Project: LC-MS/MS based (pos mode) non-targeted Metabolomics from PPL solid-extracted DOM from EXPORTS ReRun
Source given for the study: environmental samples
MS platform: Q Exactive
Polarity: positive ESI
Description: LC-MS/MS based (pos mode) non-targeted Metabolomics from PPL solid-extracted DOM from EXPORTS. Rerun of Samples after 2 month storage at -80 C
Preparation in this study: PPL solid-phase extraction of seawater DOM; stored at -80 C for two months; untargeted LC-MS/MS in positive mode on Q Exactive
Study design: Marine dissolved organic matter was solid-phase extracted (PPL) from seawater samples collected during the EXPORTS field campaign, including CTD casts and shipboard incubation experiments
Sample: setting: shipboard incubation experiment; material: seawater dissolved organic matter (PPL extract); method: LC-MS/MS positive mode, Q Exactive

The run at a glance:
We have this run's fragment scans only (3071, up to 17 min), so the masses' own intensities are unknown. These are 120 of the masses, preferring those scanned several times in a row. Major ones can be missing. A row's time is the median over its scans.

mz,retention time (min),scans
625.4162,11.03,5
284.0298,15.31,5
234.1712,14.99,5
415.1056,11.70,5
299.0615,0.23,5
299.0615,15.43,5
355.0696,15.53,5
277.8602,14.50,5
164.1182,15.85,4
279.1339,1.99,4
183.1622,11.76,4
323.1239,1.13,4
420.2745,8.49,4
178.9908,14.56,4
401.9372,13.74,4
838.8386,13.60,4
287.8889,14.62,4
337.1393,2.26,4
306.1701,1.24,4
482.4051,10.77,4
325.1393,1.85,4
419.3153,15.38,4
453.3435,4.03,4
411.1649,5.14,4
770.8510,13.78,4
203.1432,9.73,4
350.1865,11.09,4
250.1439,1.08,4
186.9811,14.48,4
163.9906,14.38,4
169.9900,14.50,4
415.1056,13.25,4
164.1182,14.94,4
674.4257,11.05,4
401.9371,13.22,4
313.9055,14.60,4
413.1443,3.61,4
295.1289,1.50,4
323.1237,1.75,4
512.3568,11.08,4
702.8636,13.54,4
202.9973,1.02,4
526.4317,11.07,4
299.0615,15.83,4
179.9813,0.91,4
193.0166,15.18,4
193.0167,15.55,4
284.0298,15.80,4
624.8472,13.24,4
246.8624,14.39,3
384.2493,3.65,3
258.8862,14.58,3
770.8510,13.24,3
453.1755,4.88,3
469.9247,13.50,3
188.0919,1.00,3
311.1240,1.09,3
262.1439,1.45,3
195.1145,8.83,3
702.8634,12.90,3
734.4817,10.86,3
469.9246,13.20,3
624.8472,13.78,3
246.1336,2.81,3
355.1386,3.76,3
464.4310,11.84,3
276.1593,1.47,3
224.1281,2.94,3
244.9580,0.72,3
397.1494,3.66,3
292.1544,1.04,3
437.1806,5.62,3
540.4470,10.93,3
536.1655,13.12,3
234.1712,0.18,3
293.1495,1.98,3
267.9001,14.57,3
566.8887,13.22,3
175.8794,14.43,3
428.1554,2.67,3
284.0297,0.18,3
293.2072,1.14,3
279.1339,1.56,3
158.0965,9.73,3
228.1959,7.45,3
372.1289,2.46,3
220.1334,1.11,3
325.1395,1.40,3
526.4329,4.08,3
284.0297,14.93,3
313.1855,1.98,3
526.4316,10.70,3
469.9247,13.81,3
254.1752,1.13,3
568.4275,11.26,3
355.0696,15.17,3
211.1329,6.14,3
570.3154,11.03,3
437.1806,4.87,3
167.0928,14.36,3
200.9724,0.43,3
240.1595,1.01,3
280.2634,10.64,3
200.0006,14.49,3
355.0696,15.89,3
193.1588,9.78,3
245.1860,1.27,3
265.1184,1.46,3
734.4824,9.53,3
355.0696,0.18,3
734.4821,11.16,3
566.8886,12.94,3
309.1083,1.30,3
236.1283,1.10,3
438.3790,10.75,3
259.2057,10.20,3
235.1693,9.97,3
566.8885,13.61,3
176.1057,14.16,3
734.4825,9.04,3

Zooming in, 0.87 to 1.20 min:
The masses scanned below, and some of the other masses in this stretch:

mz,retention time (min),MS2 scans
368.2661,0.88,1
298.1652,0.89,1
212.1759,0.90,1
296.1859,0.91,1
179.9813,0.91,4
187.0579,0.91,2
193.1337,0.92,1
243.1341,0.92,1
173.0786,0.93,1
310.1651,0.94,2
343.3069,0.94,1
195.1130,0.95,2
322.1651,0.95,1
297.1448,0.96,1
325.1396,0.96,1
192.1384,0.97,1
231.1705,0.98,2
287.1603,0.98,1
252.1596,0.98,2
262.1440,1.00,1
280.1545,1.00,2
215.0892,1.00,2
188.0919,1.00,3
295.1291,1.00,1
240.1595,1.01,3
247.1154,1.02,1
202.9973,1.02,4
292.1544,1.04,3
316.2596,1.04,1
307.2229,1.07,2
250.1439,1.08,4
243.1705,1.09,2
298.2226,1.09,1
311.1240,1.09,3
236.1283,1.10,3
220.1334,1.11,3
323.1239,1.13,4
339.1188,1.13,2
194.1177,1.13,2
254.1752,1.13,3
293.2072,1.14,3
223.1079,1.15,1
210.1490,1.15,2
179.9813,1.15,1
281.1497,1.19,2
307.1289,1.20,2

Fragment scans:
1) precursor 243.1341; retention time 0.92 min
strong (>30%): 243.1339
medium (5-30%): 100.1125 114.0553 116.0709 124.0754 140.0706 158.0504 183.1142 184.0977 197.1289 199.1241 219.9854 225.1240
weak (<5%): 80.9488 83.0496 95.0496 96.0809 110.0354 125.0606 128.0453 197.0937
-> Assigned product ions: 225.1240 C11H17N2O3+, 197.1289 C10H17N2O2+, 184.0977 C9H14NO3+, 183.1142 C9H15N2O2+, 116.0709 C5H10NO2+, 114.0553 C5H8NO2+. The ion is C11H19N2O4+.

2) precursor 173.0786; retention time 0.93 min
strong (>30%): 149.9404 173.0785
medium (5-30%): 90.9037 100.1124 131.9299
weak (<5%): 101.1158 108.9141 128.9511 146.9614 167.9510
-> Ion formula probably C6H14NaO4+. Some main peaks are unassigned, so the spectrum may be mixed.

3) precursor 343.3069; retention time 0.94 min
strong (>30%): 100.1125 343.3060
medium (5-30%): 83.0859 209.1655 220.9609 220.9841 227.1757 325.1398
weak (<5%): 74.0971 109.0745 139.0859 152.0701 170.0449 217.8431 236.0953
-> Candidate ion formulas, none certain: C18H39N4O2+, score 0.14. Low-mass fragments fit 100.1125 C6H14N+, 83.0859 C6H11+.

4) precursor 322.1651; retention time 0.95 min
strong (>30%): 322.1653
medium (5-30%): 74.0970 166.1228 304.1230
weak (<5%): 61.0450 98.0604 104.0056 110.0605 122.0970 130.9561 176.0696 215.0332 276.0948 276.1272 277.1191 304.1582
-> Ion formula probably C17H24NO5+. This scan alone may not settle the call.

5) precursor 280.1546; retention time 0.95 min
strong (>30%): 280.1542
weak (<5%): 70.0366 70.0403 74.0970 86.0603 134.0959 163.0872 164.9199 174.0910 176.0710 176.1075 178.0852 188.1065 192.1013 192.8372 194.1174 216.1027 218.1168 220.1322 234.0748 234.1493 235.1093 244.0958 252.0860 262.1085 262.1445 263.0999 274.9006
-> Ion formula probably C15H22NO4+.

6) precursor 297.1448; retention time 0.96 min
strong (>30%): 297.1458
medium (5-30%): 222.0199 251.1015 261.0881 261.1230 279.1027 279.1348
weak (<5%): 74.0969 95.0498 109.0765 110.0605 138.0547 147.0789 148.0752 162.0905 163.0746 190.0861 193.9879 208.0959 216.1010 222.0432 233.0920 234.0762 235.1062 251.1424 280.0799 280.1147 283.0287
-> Assigned product ions: 279.1348 C14H19N2O4+, 234.0762 C12H12NO4+, 233.0920 C12H13N2O3+, 110.0605 C6H8NO+. Likely formula C14H20N2O5 ([M+H]+, ion C14H21N2O5+).

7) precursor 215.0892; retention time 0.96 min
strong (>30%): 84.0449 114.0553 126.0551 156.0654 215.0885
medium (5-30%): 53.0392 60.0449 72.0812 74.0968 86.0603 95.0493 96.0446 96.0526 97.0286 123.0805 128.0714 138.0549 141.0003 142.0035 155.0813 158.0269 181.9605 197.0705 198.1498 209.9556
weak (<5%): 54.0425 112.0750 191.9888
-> Low-mass fragments fit 138.0549 C7H8NO2+, 96.0446 C5H6NO+, 84.0449 C4H6NO+, 60.0449 C2H6NO+, 53.0392 C4H5+.

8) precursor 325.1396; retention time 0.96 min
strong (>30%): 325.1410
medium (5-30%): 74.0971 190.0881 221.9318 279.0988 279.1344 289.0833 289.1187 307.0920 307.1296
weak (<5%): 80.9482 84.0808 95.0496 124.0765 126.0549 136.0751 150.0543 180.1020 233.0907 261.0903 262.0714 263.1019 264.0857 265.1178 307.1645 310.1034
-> Ion formula probably C15H21N2O6+.

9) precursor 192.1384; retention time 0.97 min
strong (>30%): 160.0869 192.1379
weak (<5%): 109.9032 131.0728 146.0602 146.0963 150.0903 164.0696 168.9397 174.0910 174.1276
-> Ion formula probably C12H18NO+.

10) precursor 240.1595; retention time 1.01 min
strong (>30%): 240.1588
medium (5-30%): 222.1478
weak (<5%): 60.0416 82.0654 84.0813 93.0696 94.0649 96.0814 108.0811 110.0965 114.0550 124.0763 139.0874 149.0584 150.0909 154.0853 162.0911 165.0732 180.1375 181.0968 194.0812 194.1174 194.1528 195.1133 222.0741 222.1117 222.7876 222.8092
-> The ion is C13H22NO3+.

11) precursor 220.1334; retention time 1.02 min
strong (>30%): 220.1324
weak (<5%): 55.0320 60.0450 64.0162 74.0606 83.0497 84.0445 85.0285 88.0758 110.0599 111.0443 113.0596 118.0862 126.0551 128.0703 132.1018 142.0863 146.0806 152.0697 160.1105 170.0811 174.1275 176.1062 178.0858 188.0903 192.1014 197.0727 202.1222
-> Fragment formulas: 174.1275 C12H16N+, 128.0703 C6H10NO2+, 84.0445 C4H6NO+. Likely formula C13H17NO2 ([M+H]+, ion C13H18NO2+).

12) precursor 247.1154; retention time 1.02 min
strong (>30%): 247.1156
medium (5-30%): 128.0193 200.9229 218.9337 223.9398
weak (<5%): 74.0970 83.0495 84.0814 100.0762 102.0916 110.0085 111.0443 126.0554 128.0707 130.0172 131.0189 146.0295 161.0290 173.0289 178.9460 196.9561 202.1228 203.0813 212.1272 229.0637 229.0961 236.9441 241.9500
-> Low-mass fragments fit 128.0707 C6H10NO2+, 126.0554 C6H8NO2+, 100.0762 C5H10NO+, 83.0495 C5H7O+, 74.0970 C4H12N+.

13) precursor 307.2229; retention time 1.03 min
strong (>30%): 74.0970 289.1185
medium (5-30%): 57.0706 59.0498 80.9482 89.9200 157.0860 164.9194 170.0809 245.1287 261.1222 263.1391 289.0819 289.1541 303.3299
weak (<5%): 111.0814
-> Low-mass fragments fit 157.0860 C8H13O3+, 74.0970 C4H12N+, 59.0498 C3H7O+.

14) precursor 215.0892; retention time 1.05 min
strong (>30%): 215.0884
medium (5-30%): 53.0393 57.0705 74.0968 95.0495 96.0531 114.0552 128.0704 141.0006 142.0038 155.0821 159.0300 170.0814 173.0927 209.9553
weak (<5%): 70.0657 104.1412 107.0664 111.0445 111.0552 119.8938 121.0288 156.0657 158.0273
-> Low-mass fragments fit 173.0927 C7H13N2O3+, 170.0814 C8H12NO3+, 155.0821 C7H11N2O2+, 70.0657 C4H8N+, 57.0705 C4H9+.

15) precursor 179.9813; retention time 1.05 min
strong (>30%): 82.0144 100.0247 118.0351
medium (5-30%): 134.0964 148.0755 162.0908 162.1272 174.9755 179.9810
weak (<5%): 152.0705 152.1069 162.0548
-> Mass differences fit SO3 to 100.0247.

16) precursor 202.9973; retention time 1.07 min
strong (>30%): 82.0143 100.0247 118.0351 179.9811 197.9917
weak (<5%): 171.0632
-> Probably not a sample metabolite as such: magnesium adduct ion, MgC4H7N2O4S+.

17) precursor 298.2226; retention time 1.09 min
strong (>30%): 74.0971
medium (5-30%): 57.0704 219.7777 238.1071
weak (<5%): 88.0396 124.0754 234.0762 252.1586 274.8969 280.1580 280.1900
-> Low-mass fragments fit 74.0971 C4H12N+, 57.0704 C4H9+.

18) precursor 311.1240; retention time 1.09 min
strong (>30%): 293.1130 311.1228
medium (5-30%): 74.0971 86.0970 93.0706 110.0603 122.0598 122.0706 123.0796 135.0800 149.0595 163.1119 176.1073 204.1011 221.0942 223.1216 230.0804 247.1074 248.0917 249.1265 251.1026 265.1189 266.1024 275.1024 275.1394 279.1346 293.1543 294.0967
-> Assigned product ions: 293.1130 C14H17N2O5+, 251.1026 C12H15N2O4+, 248.0917 C13H14NO4+, 247.1074 C13H15N2O3+, 86.0970 C5H12N+, 74.0971 C4H12N+. Ion formula probably C14H19N2O6+.

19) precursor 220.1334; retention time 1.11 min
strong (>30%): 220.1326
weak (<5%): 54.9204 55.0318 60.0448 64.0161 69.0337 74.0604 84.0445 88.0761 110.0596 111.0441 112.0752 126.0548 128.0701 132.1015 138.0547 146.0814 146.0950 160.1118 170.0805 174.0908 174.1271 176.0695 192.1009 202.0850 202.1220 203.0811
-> The ion is C13H18NO2+. This scan alone may not settle the call.

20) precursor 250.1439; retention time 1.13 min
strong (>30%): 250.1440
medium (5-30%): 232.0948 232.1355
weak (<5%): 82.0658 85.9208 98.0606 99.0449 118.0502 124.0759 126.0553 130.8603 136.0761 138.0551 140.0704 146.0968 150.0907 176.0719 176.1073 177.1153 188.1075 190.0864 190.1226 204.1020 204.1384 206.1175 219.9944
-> Peaks explained: 204.1020 C12H14NO2+, 190.1226 C12H16NO+, 138.0551 C7H8NO2+. The ion is C14H20NO3+.

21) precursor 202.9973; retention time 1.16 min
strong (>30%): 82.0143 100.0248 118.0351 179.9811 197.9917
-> Probably not a sample metabolite as such: magnesium adduct ion, MgC4H7N2O4S+.

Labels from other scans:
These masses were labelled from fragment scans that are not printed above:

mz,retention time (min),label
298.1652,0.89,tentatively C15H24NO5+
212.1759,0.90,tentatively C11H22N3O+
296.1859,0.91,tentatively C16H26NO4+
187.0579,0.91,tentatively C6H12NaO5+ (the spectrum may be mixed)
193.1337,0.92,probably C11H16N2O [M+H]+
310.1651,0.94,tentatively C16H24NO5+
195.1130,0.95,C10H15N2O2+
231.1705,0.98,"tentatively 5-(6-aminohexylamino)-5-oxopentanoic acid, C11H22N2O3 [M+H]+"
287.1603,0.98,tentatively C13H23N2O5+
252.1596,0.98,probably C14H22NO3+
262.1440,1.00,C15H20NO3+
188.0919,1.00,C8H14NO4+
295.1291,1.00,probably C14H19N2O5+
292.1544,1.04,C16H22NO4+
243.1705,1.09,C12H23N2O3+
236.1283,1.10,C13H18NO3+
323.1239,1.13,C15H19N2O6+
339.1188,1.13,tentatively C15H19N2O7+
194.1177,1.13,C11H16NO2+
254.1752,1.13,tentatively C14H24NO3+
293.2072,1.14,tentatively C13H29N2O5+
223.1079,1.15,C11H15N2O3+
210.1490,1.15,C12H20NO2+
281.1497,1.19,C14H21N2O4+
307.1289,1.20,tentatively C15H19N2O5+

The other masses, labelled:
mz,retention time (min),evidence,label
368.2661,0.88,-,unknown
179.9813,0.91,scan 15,unknown
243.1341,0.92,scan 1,C11H19N2O4+
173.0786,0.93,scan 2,tentatively C6H14NaO4+ (the spectrum may be mixed)
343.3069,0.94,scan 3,unknown
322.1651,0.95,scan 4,tentatively C17H24NO5+
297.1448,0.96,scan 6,probably C14H20N2O5 [M+H]+
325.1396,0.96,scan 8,tentatively C15H21N2O6+
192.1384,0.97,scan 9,tentatively C12H18NO+
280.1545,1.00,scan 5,tentatively C15H22NO4+
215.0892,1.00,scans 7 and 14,unknown
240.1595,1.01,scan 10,probably C13H22NO3+
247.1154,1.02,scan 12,unknown
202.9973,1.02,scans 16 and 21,probably a magnesium adduct ion
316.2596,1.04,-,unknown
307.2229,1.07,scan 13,unknown
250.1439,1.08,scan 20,C14H20NO3+
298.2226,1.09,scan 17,unknown
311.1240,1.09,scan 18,tentatively C14H19N2O6+
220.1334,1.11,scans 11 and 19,probably C13H17NO2 [M+H]+
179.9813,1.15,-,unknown